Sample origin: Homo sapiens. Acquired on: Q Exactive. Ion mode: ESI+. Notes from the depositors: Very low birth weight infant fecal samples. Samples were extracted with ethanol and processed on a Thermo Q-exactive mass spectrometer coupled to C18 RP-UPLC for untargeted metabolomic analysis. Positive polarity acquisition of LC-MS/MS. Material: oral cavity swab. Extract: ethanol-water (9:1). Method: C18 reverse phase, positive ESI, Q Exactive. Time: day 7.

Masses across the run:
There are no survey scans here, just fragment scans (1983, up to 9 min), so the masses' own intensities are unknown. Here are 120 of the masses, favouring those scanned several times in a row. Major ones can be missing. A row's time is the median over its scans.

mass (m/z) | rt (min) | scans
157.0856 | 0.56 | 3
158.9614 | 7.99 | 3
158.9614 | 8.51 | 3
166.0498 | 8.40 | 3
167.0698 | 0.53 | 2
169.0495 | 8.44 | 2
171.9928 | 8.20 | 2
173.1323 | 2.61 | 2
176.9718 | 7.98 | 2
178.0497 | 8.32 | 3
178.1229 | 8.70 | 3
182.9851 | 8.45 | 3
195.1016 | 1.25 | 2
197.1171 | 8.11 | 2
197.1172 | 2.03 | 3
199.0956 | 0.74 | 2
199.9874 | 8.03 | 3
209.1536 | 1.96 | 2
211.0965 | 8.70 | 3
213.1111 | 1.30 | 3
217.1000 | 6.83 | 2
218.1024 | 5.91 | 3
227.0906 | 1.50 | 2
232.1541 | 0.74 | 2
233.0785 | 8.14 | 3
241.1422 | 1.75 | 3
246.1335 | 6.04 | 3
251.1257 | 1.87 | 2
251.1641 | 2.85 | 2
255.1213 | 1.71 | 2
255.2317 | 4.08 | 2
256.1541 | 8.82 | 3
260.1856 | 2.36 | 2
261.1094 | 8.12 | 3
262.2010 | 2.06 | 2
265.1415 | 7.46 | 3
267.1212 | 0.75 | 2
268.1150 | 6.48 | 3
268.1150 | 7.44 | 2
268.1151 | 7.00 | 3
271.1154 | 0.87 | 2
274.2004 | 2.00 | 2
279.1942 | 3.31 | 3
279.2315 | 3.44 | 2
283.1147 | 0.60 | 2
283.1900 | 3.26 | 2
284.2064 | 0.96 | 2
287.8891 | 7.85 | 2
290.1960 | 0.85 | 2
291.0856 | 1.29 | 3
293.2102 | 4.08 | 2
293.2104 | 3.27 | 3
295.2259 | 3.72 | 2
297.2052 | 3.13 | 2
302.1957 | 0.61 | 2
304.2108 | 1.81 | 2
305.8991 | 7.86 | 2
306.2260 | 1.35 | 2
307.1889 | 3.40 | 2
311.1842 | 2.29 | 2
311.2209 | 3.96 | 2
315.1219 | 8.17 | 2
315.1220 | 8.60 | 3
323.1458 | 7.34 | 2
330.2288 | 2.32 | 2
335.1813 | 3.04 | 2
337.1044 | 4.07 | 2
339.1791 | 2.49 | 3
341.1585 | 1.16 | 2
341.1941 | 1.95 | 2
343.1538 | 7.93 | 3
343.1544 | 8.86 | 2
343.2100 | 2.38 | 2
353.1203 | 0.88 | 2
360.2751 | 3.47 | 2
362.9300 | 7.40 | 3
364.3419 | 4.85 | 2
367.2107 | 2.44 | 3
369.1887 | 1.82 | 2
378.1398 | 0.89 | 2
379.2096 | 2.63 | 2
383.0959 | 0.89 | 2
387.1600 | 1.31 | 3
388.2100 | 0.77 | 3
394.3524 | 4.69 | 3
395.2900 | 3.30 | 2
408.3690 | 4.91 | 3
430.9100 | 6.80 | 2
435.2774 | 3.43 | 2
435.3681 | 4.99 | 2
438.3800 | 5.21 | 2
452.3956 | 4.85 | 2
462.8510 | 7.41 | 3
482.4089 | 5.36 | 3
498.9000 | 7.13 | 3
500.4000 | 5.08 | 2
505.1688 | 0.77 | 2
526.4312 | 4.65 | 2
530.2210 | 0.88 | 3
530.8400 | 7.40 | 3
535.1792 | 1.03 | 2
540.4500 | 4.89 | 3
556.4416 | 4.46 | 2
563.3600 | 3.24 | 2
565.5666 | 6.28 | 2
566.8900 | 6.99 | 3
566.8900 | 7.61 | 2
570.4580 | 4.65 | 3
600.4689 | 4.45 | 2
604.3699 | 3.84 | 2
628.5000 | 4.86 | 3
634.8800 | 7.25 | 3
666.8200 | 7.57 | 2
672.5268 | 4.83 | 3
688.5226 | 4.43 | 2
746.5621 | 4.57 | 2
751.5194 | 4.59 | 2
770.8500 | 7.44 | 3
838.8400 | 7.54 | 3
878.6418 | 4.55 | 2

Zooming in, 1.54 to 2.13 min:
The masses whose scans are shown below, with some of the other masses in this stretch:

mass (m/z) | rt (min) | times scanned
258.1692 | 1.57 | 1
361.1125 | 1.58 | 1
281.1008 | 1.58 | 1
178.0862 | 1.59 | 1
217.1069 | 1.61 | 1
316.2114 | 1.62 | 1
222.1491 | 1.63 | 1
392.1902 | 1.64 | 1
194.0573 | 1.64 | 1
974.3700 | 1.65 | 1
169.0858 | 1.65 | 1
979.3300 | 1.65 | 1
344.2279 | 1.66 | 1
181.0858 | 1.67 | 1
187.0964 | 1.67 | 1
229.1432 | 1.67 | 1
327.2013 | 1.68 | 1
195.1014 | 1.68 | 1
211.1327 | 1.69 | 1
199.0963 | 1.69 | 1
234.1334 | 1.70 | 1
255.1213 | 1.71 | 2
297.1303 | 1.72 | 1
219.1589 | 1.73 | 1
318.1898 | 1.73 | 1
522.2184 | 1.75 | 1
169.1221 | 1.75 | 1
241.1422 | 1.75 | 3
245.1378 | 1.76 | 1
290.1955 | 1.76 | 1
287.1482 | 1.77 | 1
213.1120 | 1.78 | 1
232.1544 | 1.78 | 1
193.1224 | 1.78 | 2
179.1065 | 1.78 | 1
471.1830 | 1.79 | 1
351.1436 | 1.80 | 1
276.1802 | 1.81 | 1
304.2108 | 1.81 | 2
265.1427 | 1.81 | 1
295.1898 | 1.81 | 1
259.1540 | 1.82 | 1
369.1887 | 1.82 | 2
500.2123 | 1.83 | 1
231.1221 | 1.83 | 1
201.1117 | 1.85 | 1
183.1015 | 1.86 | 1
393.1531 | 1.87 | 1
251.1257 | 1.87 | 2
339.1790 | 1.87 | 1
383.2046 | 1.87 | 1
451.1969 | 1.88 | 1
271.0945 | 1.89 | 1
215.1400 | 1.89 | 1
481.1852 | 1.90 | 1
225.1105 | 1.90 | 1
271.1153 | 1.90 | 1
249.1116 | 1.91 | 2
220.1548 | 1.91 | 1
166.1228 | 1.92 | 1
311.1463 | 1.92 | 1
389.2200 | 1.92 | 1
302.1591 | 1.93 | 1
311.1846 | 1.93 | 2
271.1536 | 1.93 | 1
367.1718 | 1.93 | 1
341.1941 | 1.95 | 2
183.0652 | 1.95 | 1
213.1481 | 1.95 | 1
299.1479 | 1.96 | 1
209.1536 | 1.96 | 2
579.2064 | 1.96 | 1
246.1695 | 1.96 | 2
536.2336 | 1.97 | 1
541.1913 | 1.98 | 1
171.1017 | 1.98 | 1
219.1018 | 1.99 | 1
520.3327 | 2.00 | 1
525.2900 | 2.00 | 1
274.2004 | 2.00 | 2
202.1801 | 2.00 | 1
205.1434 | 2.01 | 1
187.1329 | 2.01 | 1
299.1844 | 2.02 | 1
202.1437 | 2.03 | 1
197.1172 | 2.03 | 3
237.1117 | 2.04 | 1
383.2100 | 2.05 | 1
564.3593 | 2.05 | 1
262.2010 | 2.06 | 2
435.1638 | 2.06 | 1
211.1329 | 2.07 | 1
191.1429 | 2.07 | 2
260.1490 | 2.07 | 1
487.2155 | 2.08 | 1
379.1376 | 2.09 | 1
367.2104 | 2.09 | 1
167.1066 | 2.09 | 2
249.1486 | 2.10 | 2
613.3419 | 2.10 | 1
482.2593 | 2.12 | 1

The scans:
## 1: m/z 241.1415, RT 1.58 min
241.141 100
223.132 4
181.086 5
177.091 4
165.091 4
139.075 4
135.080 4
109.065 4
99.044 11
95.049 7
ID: Neutral losses: H2O to 223.132.

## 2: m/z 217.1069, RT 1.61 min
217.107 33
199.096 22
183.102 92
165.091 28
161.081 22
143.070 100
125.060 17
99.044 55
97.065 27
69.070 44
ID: C10H17O5+; most likely C10H16O5 as [M+H]+. No structure assigned. Confidence 0.82.
Peak assignments: 217.107: precursor; 199.096: C10H15O4+ (loss of H2O); 161.081: C7H13O4+ (loss of C3H4O); 143.070: C7H11O3+ (loss of C3H6O2); 125.060: C7H9O2+ (loss of C3H8O3); 99.044: C5H7O2+ (loss of C5H10O3); 97.065: C6H9O+ (loss of C4H8O4); 69.070: C5H9+ (loss of C5H8O5)

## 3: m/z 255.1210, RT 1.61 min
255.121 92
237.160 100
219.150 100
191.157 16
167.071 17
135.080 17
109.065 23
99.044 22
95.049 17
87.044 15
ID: Ion formula probably C13H19O5+. This scan alone may not settle the call.

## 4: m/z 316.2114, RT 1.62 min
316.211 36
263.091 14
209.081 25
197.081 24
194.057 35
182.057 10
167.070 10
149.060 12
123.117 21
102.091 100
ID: C16H30NO5+; most likely C16H29NO5 as [M+H]+. No structure assigned. This scan alone may not settle the call. Confidence 0.91.
Peak assignments: 316.211: precursor; 167.070: C9H11O3+; 149.060: C9H9O2+; 123.117: C9H15+ (loss of C7H15NO5); 102.091: C5H12NO+
Possible structures for C16H29NO5 [M+H]+ (probability): COC(=O)CCC(=O)OCCN1C(C)(C)CC(O)CC1(C)C 40%; C=C(CC(=O)OC)OOCCN1C(C)(C)CC(O)CC1(C)C 4%; not listed 56%

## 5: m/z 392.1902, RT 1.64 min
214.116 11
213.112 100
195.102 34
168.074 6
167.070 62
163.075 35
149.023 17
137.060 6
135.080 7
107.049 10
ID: [M+NH4]+ of C17H26O9; a weak lead is Dihydrosyringin, COc1cc(CCCO)cc(OC)c1OC1OC(CO)C(O)C(O)C1O or something close to it. Confidence 0.62. Likely class: Organooxygen compounds.
Peak assignments: 213.112: C11H17O4+ (loss of C6H13NO5); 195.102: C11H15O3+ (loss of C6H15NO6); 167.070: C9H11O3+; 163.075: C10H11O2+; 149.023: C8H5O3+; 137.060: C8H9O2+; 107.049: C7H7O+

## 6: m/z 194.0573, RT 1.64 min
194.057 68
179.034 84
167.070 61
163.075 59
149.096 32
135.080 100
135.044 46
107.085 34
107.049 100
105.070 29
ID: Unknown.

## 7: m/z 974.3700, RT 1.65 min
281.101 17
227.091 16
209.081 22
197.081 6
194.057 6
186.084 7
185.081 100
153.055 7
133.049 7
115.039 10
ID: Ion formula probably C40H64NO26+. Confidence 0.67.
Peak assignments: 281.101: C14H17O6+; 227.091: C11H15O5+; 209.081: C11H13O4+; 197.081: C10H13O4+; 185.081: C9H13O4+; 153.055: C8H9O3+; 133.049: C5H9O4+; 115.039: C5H7O3+

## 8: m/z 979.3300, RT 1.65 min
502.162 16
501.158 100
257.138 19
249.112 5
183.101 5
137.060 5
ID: [2M+Na]+ of C20H30O13; a weak lead is Kelampayoside A, COc1cc(OC2OC(COC3OCC(O)(CO)C3O)C(O)C(O)C2O)cc(OC)c1OC or something close to it. This ion alone may not settle the call. Confidence 0.54.
Peak assignments: 257.138: C13H21O5+; 249.112: C14H17O4+; 183.101: C10H15O3+; 137.060: C8H9O2+

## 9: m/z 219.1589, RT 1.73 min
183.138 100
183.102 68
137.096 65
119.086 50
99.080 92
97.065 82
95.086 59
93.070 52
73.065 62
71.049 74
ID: Neutral losses: 2 H2O to 183.138. By mass alone: 73.065 C4H9O+, 71.049 C4H7O+.

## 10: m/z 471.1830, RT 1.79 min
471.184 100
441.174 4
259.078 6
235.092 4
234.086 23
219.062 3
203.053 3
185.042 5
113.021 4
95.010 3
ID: C20H32NaO11+; most likely C20H32O11 as [M+Na]+. No structure assigned. Confidence 0.98. Likely class: Benzene and substituted derivatives.
Peak assignments: 471.184: precursor; 441.174: C19H30NaO10+ (loss of CH2O); 259.078: C9H16NaO7+; 234.086: C11H15NaO4+•; 219.062: C10H12NaO4+; 203.053: C6H12NaO6+; 185.042: C6H10NaO5+; 113.021: C3H6NaO3+; 95.010: C3H4NaO2+
Possible structures for C20H32O11 [M+Na]+ (probability): COc1cc(CCCO)cc(OC)c1OC(CO)COC1OC(CO)C(O)C(O)C1O (in silico) 19%; COc1cc(OC(CO)COC2OC(CO)C(O)C(O)C2O)c(OC)cc1CCCO 13%; not listed 68%

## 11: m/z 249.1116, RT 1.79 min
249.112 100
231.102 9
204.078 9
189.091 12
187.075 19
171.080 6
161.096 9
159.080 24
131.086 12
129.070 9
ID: Ion formula C14H17O4+; adduct and structure open. Confidence 1.00.
Peak assignments: 249.112: precursor; 231.102: C14H15O3+ (loss of H2O); 204.078: C12H12O3+•; 189.091: C12H13O2+ (loss of C2H4O2); 187.075: C12H11O2+ (loss of C2H6O2); 171.080: C12H11O+ (loss of C2H6O3); 161.096: C11H13O+ (loss of C3H4O3); 159.080: C11H11O+ (loss of C3H6O3); 131.086: C10H11+ (loss of C4H6O4); 129.070: C10H9+ (loss of C4H8O4)

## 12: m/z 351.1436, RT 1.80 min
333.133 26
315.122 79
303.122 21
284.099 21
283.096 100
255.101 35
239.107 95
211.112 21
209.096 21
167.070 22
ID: The ion is best explained as C18H23O7+.
Peak assignments: 333.133: C18H21O6+ (loss of H2O); 315.122: C18H19O5+ (loss of 2 H2O); 303.122: C17H19O5+ (loss of CH4O2); 283.096: C17H15O4+; 255.101: C16H15O3+; 239.107: C16H15O2+; 211.112: C15H15O+ (loss of C3H8O6); 209.096: C15H13O+; 167.070: C9H11O3+ (loss of C9H12O4)

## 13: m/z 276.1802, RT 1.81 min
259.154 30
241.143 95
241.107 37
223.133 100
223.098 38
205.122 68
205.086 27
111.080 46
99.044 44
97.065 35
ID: C13H26NO5+; most likely C13H22O5 as [M+NH4]+. No structure assigned. Confidence 0.97.
Peak assignments: 259.154: C13H23O5+ (loss of NH3); 241.143: C13H21O4+ (loss of H2O + NH3); 223.133: C13H19O3+ (loss of 2 H2O + NH3); 205.122: C13H17O2+; 111.080: C7H11O+ (loss of C6H15NO4); 99.044: C5H7O2+ (loss of C8H19NO3); 97.065: C6H9O+ (loss of C7H17NO4)

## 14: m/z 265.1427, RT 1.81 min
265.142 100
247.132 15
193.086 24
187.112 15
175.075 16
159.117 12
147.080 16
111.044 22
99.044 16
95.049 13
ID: Ion formula C15H21O4+; adduct and structure open. Confidence 1.00.
Peak assignments: 265.142: precursor; 247.132: C15H19O3+ (loss of H2O); 193.086: C11H13O3+ (loss of C4H8O); 187.112: C13H15O+ (loss of C2H6O3); 175.075: C11H11O2+ (loss of C4H10O2); 159.117: C12H15+ (loss of C3H6O4); 147.080: C10H11O+ (loss of C5H10O3); 111.044: C6H7O2+ (loss of C9H14O2); 99.044: C5H7O2+ (loss of C10H14O2); 95.049: C6H7O+ (loss of C9H14O3)

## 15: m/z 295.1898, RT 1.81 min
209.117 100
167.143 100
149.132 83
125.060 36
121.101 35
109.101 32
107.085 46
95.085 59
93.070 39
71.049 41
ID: C17H27O4+; most likely C17H26O4 as [M+H]+. No structure assigned. Confidence 0.75.
Peak assignments: 209.117: C12H17O3+ (loss of C5H10O); 167.143: C11H19O+ (loss of C6H8O3); 149.132: C11H17+ (loss of C6H10O4); 125.060: C7H9O2+ (loss of C10H18O2); 109.101: C8H13+ (loss of C9H14O4); 107.085: C8H11+ (loss of C9H16O4); 95.085: C7H11+; 93.070: C7H9+; 71.049: C4H7O+

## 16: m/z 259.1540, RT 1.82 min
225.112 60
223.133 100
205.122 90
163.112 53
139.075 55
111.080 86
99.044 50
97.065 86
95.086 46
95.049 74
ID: Comes out with scan 13, and together they fit one molecule, C13H22O5, as [M+NH4]+ there and [M+H]+ here. That would make the ion C13H23O5+.
Peak assignments: 225.112: C12H17O4+; 223.133: C13H19O3+ (loss of 2 H2O); 205.122: C13H17O2+ (loss of 3 H2O); 163.112: C11H15O+; 139.075: C8H11O2+ (loss of C5H12O3); 111.080: C7H11O+ (loss of C6H12O4); 99.044: C5H7O2+ (loss of C8H16O3); 97.065: C6H9O+ (loss of C7H14O4); 95.086: C7H11+ (loss of C6H12O5); 95.049: C6H7O+ (loss of C7H16O4)

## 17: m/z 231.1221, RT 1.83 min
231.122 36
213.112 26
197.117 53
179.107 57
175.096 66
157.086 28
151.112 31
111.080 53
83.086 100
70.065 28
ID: Formula C11H18O5 ([M+H]+), rings plus double bonds: 3. No structure assigned.
Peak assignments: 231.122: precursor; 213.112: C11H17O4+ (loss of H2O); 175.096: C8H15O4+ (loss of C3H4O); 157.086: C8H13O3+ (loss of C3H6O2); 151.112: C10H15O+ (loss of CH4O4); 111.080: C7H11O+ (loss of C4H8O4); 83.086: C6H11+ (loss of C5H8O5)

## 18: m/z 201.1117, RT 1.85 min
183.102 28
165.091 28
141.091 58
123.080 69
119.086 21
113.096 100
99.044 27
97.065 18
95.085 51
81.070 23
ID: Ion formula C10H17O4+; adduct and structure open. Confidence 1.00.
Peak assignments: 183.102: C10H15O3+ (loss of H2O); 165.091: C10H13O2+ (loss of 2 H2O); 141.091: C8H13O2+ (loss of C2H4O2); 119.086: C9H11+; 113.096: C7H13O+ (loss of C3H4O3); 99.044: C5H7O2+ (loss of C5H10O2); 97.065: C6H9O+ (loss of C4H8O3); 95.085: C7H11+ (loss of C3H6O4); 81.070: C6H9+ (loss of C4H8O4)

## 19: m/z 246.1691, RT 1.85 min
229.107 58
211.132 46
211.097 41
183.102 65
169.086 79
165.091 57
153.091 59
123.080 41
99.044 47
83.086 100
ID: Ion formula C12H24NO4+; adduct and structure open. Confidence 1.00.
Peak assignments: 211.132: C12H19O3+ (loss of H2O + NH3); 183.102: C10H15O3+; 169.086: C9H13O3+; 165.091: C10H13O2+; 153.091: C9H13O2+; 99.044: C5H7O2+ (loss of C7H17NO2); 83.086: C6H11+ (loss of C6H13NO4)

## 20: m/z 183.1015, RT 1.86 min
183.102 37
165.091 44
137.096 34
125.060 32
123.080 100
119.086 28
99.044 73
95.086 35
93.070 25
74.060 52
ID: Ion formula C10H15O3+; adduct and structure open. Confidence 1.00.
Peak assignments: 183.102: precursor; 165.091: C10H13O2+ (loss of H2O); 137.096: C9H13O+ (loss of CH2O2); 125.060: C7H9O2+ (loss of C3H6O); 119.086: C9H11+ (loss of CH2O2 + H2O); 99.044: C5H7O2+ (loss of C5H8O); 95.086: C7H11+ (loss of C3H4O3); 93.070: C7H9+ (loss of C3H6O3)

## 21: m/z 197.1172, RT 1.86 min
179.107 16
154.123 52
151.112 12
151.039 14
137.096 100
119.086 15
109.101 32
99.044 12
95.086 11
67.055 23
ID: Ion formula C11H17O3+; adduct and structure open. Confidence 1.00.
Peak assignments: 179.107: C11H15O2+ (loss of H2O); 151.112: C10H15O+ (loss of CH2O2); 137.096: C9H13O+ (loss of C2H4O2); 119.086: C9H11+ (loss of C2H6O3); 109.101: C8H13+ (loss of C3H4O3); 99.044: C5H7O2+ (loss of C6H10O); 95.086: C7H11+ (loss of C4H6O3); 67.055: C5H7+ (loss of C6H10O3)

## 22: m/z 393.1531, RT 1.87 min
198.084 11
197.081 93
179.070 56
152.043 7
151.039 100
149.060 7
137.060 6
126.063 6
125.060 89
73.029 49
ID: Ion formula C20H25O8+; adduct and structure open. Confidence 1.00. Likely class: Organooxygen compounds.
Peak assignments: 197.081: C10H13O4+ (loss of C10H12O4); 179.070: C10H11O3+; 151.039: C8H7O3+; 149.060: C9H9O2+; 137.060: C8H9O2+; 125.060: C7H9O2+; 73.029: C3H5O2+

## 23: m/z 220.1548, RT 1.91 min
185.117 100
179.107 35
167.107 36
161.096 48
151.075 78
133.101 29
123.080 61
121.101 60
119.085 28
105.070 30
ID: Ion formula C10H22NO4+; adduct and structure open. Confidence 0.94.
Peak assignments: 185.117: C10H17O3+ (loss of H2O + NH3); 167.107: C10H15O2+ (loss of 2 H2O + NH3); 119.085: C9H11+; 105.070: C8H9+

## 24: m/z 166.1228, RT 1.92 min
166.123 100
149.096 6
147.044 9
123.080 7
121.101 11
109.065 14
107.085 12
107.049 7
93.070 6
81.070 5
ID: Ion formula C10H16NO+; adduct and structure open. Confidence 1.00.
Peak assignments: 166.123: precursor; 109.065: C7H9O+ (loss of C3H7N); 107.085: C8H11+ (loss of C2H5NO); 107.049: C7H7O+ (loss of C3H9N); 93.070: C7H9+ (loss of C3H7NO); 81.070: C6H9+ (loss of C4H7NO)

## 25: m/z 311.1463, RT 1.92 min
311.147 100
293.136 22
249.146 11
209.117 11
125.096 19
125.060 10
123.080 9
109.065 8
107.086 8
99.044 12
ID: C14H24NaO6+; most likely C14H24O6 as [M+Na]+. No structure assigned. Confidence 0.92.
Peak assignments: 311.147: precursor; 293.136: C14H22NaO5+ (loss of H2O); 249.146: C13H22NaO3+ (loss of CH2O3); 209.117: C12H17O3+; 125.060: C7H9O2+ (loss of C7H15NaO4); 109.065: C7H9O+; 107.086: C8H11+; 99.044: C5H7O2+

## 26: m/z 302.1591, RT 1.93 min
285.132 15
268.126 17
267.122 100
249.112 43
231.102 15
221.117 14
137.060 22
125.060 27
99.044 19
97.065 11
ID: C14H24NO6+; most likely C14H20O6 as [M+NH4]+. No structure assigned. Confidence 0.99.
Peak assignments: 285.132: C14H21O6+ (loss of NH3); 267.122: C14H19O5+ (loss of H2O + NH3); 249.112: C14H17O4+ (loss of 2 H2O + NH3); 231.102: C14H15O3+; 221.117: C13H17O3+; 137.060: C8H9O2+ (loss of C6H15NO4); 125.060: C7H9O2+ (loss of C7H15NO4); 99.044: C5H7O2+; 97.065: C6H9O+

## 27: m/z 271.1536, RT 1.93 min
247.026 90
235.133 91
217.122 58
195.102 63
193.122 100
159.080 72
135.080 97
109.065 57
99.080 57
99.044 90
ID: Ion formula C14H23O5+; adduct and structure open. This ion alone may not settle the call. Confidence 0.98.
Peak assignments: 235.133: C14H19O3+ (loss of 2 H2O); 217.122: C14H17O2+ (loss of 3 H2O); 195.102: C11H15O3+ (loss of C3H8O2); 193.122: C12H17O2+ (loss of C2H6O3); 159.080: C11H11O+; 109.065: C7H9O+ (loss of C7H14O4); 99.080: C6H11O+ (loss of C8H12O4); 99.044: C5H7O2+ (loss of C9H16O3)

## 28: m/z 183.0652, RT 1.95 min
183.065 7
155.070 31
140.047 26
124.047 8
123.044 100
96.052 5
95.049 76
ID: C9H11O4+; most likely C9H10O4 as [M+H]+. No structure assigned. Confidence 0.97.
Peak assignments: 183.065: precursor; 155.070: C8H11O3+ (loss of CO); 140.047: C7H8O3+•; 123.044: C7H7O2+ (loss of C2H4O2); 95.049: C6H7O+ (loss of C3H4O3)
Possible structures for C9H10O4 [M+H]+ (probability): Syringaldehyde, COc1cc(C=O)cc(OC)c1O 29%; 5-hydroxy-2,4-dimethoxybenzaldehyde, COc1cc(OC)c(C=O)cc1O 3%; 4-hydroxy-2,5-dimethoxybenzaldehyde, COc1cc(C=O)c(OC)cc1O 3%; not listed 65%

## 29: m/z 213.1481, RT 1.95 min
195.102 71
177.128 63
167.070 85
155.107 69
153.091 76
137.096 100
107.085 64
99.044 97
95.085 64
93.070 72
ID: C12H21O3+; most likely C12H20O3 as [M+H]+. No structure assigned. Confidence 0.97.
Peak assignments: 177.128: C12H17O+ (loss of 2 H2O); 155.107: C9H15O2+ (loss of C3H6O); 153.091: C9H13O2+ (loss of C3H8O); 137.096: C9H13O+ (loss of C3H8O2); 107.085: C8H11+ (loss of C4H10O3); 99.044: C5H7O2+ (loss of C7H14O); 95.085: C7H11+ (loss of C5H10O3); 93.070: C7H9+ (loss of C5H12O3)

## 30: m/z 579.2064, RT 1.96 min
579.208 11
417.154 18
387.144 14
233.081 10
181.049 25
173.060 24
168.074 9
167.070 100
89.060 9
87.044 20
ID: Ion formula C28H35O13+; adduct and structure open. Confidence 1.00. Likely class: Lignan glycosides.
Peak assignments: 579.208: precursor; 417.154: C22H25O8+ (loss of C6H10O5); 387.144: C21H23O7+ (loss of C7H12O6); 233.081: C13H13O4+; 181.049: C9H9O4+; 173.060: C11H9O2+; 167.070: C9H11O3+; 89.060: C4H9O2+; 87.044: C4H7O2+
Possible structures for C28H36O14 [M+H-H2O]+ (probability): COc1cc(C2OCC3(OC4OC(CO)C(O)C(O)C4O)C(c4cc(OC)c(O)c(OC)c4)OCC23)cc(OC)c1O 15%; not listed 85%

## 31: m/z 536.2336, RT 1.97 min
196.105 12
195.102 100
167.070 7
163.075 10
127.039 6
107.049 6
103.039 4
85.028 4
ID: C23H38NO13+; most likely C23H34O13 as [M+NH4]+. No structure assigned. Confidence 1.00.
Peak assignments: 195.102: C11H15O3+; 167.070: C9H11O3+; 163.075: C10H11O2+; 127.039: C6H7O3+; 107.049: C7H7O+; 103.039: C4H7O3+; 85.028: C4H5O2+

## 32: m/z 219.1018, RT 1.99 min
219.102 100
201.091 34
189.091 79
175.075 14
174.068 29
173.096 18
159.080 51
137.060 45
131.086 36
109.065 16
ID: Ion formula C13H15O3+; adduct and structure open. Confidence 1.00.
Peak assignments: 219.102: precursor; 201.091: C13H13O2+ (loss of H2O); 189.091: C12H13O2+ (loss of CH2O); 175.075: C11H11O2+ (loss of C2H4O); 174.068: C11H10O2+•; 173.096: C12H13O+ (loss of CH2O2); 159.080: C11H11O+ (loss of C2H4O2); 137.060: C8H9O2+ (loss of C5H6O); 131.086: C10H11+ (loss of C3H4O3); 109.065: C7H9O+ (loss of C6H6O2)

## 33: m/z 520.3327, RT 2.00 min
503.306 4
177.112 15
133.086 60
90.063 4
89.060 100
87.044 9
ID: Putatively undecaethylene glycol (C22H46O12, [M+NH4]+): C(CO)OCCOCCOCCOCCOCCOCCOCCOCCOCCOCCO. (Organic oxygen compounds > Organooxygen compounds).
Peak assignments: 503.306: C22H47O12+ (loss of NH3); 177.112: C8H17O4+; 89.060: C4H9O2+; 87.044: C4H7O2+

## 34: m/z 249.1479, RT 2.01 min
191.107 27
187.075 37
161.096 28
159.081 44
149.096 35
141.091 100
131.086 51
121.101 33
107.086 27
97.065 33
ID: Ion formula C15H21O3+; adduct and structure open. Confidence 1.00.
Peak assignments: 191.107: C12H15O2+ (loss of C3H6O); 187.075: C12H11O2+; 161.096: C11H13O+ (loss of C4H8O2); 159.081: C11H11O+ (loss of C4H10O2); 141.091: C8H13O2+ (loss of C7H8O); 131.086: C10H11+ (loss of C5H10O3); 107.086: C8H11+ (loss of C7H10O3); 97.065: C6H9O+ (loss of C9H12O2)

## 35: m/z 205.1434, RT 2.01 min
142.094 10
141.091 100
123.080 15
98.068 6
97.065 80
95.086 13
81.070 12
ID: C10H21O4+; most likely C10H20O4 as [M+H]+. No structure assigned. Confidence 0.99.
Peak assignments: 141.091: C8H13O2+; 97.065: C6H9O+; 95.086: C7H11+; 81.070: C6H9+

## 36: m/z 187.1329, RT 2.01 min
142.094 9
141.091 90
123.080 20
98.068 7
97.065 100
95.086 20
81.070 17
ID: Appears at about the same time as scan 35, and together they fit one molecule, C10H20O4, as [M+H]+ there and [M+H-H2O]+ here. That would make the ion C10H19O3+.
Peak assignments: 141.091: C8H13O2+ (loss of C2H6O); 97.065: C6H9O+ (loss of C4H10O2); 95.086: C7H11+ (loss of C3H8O3); 81.070: C6H9+ (loss of C4H10O3)
Possible structures for C10H18O3 [M+H]+ (probability): ethyl 3-(oxan-3-yl)propanoate, CCOC(=O)CCC1CCCOC1 9%; ethyl 2-(2-methyloxan-4-yl)acetate, CCOC(=O)CC1CCOC(C)C1 4%; not listed 87%

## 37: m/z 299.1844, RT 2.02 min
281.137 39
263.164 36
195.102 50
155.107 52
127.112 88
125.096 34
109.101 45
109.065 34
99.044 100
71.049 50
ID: Ion formula C16H27O5+; adduct and structure open. This ion alone may not settle the call. Confidence 0.92.
Peak assignments: 263.164: C16H23O3+ (loss of 2 H2O); 195.102: C11H15O3+ (loss of C5H12O2); 155.107: C9H15O2+ (loss of C7H12O3); 127.112: C8H15O+ (loss of C8H12O4); 109.101: C8H13+ (loss of C8H14O5); 109.065: C7H9O+ (loss of C9H18O4); 99.044: C5H7O2+; 71.049: C4H7O+

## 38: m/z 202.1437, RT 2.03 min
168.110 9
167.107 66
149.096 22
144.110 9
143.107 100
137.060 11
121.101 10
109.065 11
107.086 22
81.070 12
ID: C10H20NO3+; most likely C10H16O3 as [M+NH4]+. No structure assigned. Confidence 0.98.
Peak assignments: 167.107: C10H15O2+ (loss of H2O + NH3); 143.107: C8H15O2+ (loss of C2H5NO); 109.065: C7H9O+; 107.086: C8H11+; 81.070: C6H9+ (loss of C4H11NO3)

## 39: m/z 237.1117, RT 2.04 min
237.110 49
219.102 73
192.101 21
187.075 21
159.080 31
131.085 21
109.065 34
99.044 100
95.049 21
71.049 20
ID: Ion formula C13H17O4+; adduct and structure open. Confidence 1.00.
Peak assignments: 237.110: precursor; 219.102: C13H15O3+ (loss of H2O); 187.075: C12H11O2+; 159.080: C11H11O+ (loss of C2H6O3); 131.085: C10H11+ (loss of C3H6O4); 109.065: C7H9O+ (loss of C6H8O3); 99.044: C5H7O2+ (loss of C8H10O2); 95.049: C6H7O+ (loss of C7H10O3); 71.049: C4H7O+ (loss of C9H10O3)

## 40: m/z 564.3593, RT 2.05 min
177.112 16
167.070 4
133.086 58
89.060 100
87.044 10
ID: [M+NH4]+, C24H50O13, C(COCCOCCOCCOCCOCCOCCOCCOCCOCCO)OCCOCCO, dodecaethylene glycol [level 2]. Belongs to Organic oxygen compounds > Organooxygen compounds.
Peak assignments: 177.112: C8H17O4+; 89.060: C4H9O2+; 87.044: C4H7O2+

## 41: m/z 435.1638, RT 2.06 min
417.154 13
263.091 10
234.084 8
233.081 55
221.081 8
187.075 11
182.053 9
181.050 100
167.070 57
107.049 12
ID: C22H27O9+; most likely C22H26O9 as [M+H]+. No structure assigned. Confidence 0.98. Likely class: Furanoid lignans.
Peak assignments: 417.154: C22H25O8+ (loss of H2O); 263.091: C14H15O5+ (loss of C8H12O4); 233.081: C13H13O4+; 221.081: C12H13O4+; 187.075: C12H11O2+; 181.050: C9H9O4+; 167.070: C9H11O3+; 107.049: C7H7O+
Possible structures for C22H26O9 [M+H]+ (probability): Ciwujiatone, COc1cc(C(=O)C2COC(c3cc(OC)c(O)c(OC)c3)C2CO)cc(OC)c1O 45%; COc1cc(C2OCC3C2COC3(O)c2cc(OC)c(O)c(OC)c2)cc(OC)c1O (in silico) 3%; not listed 52%

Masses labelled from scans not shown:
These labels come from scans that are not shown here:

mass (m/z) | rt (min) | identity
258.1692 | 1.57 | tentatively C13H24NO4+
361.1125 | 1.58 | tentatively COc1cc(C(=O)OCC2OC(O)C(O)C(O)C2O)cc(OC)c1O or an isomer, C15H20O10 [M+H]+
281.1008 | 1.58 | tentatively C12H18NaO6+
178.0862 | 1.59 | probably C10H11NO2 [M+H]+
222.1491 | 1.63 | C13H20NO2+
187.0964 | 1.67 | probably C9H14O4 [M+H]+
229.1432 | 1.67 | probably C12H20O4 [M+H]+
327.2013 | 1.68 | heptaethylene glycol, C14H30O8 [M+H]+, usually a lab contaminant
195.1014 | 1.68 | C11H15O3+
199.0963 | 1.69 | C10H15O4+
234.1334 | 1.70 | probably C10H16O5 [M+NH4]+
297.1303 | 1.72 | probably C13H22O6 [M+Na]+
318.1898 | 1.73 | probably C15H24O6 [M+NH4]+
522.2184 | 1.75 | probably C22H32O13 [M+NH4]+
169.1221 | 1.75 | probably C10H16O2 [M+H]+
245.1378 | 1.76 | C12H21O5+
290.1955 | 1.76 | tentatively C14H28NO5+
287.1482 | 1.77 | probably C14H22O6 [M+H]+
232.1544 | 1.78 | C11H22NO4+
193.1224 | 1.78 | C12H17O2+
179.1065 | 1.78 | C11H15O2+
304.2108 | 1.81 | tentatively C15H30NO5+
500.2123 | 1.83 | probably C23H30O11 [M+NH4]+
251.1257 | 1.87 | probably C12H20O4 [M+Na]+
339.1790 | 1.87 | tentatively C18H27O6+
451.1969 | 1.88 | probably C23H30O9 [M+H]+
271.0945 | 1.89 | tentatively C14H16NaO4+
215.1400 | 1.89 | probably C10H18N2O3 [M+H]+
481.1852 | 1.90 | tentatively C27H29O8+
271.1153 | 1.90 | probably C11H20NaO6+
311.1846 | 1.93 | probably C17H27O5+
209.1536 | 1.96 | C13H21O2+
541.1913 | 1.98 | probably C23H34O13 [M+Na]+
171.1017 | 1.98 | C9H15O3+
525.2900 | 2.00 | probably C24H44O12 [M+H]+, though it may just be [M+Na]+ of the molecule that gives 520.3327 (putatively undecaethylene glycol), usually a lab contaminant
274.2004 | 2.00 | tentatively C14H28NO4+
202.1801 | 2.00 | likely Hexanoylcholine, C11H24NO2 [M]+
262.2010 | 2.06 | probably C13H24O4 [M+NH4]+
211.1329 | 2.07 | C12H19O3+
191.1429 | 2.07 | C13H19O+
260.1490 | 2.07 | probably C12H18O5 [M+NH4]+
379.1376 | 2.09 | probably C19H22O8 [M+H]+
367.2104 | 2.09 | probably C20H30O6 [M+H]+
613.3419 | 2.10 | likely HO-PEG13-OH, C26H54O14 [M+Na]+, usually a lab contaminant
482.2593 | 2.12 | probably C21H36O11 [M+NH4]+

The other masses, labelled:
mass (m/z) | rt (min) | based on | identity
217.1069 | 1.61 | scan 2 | probably C10H16O5 [M+H]+
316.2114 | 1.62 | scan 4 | probably C16H29NO5 [M+H]+
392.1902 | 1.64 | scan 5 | tentatively Dihydrosyringin or an isomer, C17H26O9 [M+NH4]+
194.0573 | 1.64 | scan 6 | unknown
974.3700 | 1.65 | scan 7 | tentatively C40H64NO26+
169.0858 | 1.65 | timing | probably [M+H-H2O]+ of the molecule that gives 187.0964 (C9H14O4)
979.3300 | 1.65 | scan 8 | tentatively Kelampayoside A or an isomer, C20H30O13 [2M+Na]+
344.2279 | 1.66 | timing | probably [M+NH4]+ of the molecule that gives 327.2013 (heptaethylene glycol), usually a lab contaminant
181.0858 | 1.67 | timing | probably [M+H-2H2O]+ of the molecule that gives 217.1069 (C10H16O5)
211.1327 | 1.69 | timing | probably [M+H-H2O]+ of the molecule that gives 229.1432 (C12H20O4)
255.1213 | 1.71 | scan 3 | tentatively C13H19O5+
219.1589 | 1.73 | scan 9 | unknown
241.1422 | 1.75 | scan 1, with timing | probably [M+H-H2O]+ of the molecule that gives 276.1802 (C13H22O5)
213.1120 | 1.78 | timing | probably [M+H-H2O]+ of the molecule that gives 231.1221 (C11H18O5)
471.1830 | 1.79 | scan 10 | probably C20H32O11 [M+Na]+
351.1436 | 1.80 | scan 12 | C18H23O7+
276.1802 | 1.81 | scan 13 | probably C13H22O5 [M+NH4]+
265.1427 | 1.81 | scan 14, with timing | probably [M+H-2H2O]+ of the molecule that gives 318.1898 (C15H24O6)
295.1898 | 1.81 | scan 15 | probably C17H26O4 [M+H]+
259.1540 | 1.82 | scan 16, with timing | probably [M+H]+ of the molecule that gives 276.1802 (C13H22O5)
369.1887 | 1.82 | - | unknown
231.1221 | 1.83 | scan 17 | probably C11H18O5 [M+H]+
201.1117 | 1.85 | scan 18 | C10H17O4+
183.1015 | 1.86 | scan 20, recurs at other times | C10H15O3+ (perhaps background, or a peak's tail)
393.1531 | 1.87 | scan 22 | C20H25O8+
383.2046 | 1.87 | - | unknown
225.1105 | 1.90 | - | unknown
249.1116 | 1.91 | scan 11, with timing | probably [M+H-2H2O]+ of the molecule that gives 302.1591 (C14H20O6)
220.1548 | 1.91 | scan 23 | C10H22NO4+
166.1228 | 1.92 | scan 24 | C10H16NO+
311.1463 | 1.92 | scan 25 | probably C14H24O6 [M+Na]+
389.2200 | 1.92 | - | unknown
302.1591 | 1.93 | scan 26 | probably C14H20O6 [M+NH4]+
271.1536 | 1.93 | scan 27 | probably C14H23O5+
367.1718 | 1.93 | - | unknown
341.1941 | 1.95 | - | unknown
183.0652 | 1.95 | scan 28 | probably C9H10O4 [M+H]+
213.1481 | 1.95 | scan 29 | probably C12H20O3 [M+H]+
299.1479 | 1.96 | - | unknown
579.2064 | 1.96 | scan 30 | C28H35O13+
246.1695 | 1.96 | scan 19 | C12H24NO4+
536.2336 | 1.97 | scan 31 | probably C23H34O13 [M+NH4]+
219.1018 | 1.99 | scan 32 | C13H15O3+
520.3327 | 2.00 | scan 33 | putatively undecaethylene glycol, C22H46O12 [M+NH4]+, usually a lab contaminant
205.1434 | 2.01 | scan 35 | probably C10H20O4 [M+H]+
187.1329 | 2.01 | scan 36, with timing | probably [M+H-H2O]+ of the molecule that gives 205.1434 (C10H20O4)
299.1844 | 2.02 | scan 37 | probably C16H27O5+
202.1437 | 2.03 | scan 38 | probably C10H16O3 [M+NH4]+
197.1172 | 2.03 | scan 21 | C11H17O3+
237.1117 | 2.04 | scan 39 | C13H17O4+
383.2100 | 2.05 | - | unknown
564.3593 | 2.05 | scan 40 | putatively dodecaethylene glycol, C24H50O13 [M+NH4]+, usually a lab contaminant
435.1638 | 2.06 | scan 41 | probably C22H26O9 [M+H]+
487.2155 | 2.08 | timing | probably [M+Na]+ of the molecule that gives 482.2593 (C21H36O11)
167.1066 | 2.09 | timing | probably [M+H-H2O]+ of the molecule that gives 202.1437 (C10H16O3)
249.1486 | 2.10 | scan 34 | C15H21O3+

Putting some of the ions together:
- At 1.61 min, 2 masses probably come from one molecule, C10H16O5: 217.1069 [M+H]+ and 181.0858 [M+H-2H2O]+.
- At 1.67 min, 2 masses probably come from one molecule, C9H14O4: 187.0964 [M+H]+ and 169.0858 [M+H-H2O]+.
- At 1.67 min, 2 masses probably come from one molecule, C12H20O4: 229.1432 [M+H]+ and 211.1327 [M+H-H2O]+.
- At 1.68 min, 2 masses probably come from one molecule, heptaethylene glycol (C14H30O8), usually a lab contaminant: 327.2013 [M+H]+ and 344.2279 [M+NH4]+.
- At 1.73 min, 2 masses probably come from one molecule, C15H24O6: 318.1898 [M+NH4]+ and 265.1427 [M+H-2H2O]+.
- At 1.81 min, 3 masses probably come from one molecule, C13H22O5: 276.1802 [M+NH4]+, 259.1540 [M+H]+ and 241.1422 [M+H-H2O]+.
- At 1.83 min, 2 masses probably come from one molecule, C11H18O5: 231.1221 [M+H]+ and 213.1120 [M+H-H2O]+.
- At 1.93 min, 2 masses probably come from one molecule, C14H20O6: 302.1591 [M+NH4]+ and 249.1116 [M+H-2H2O]+.
- At 2.01 min, 2 masses probably come from one molecule, C10H20O4: 205.1434 [M+H]+ and 187.1329 [M+H-H2O]+.
- At 2.03 min, 2 masses probably come from one molecule, C10H16O3: 202.1437 [M+NH4]+ and 167.1066 [M+H-H2O]+.
- At 2.12 min, 2 masses probably come from one molecule, C21H36O11: 482.2593 [M+NH4]+ and 487.2155 [M+Na]+.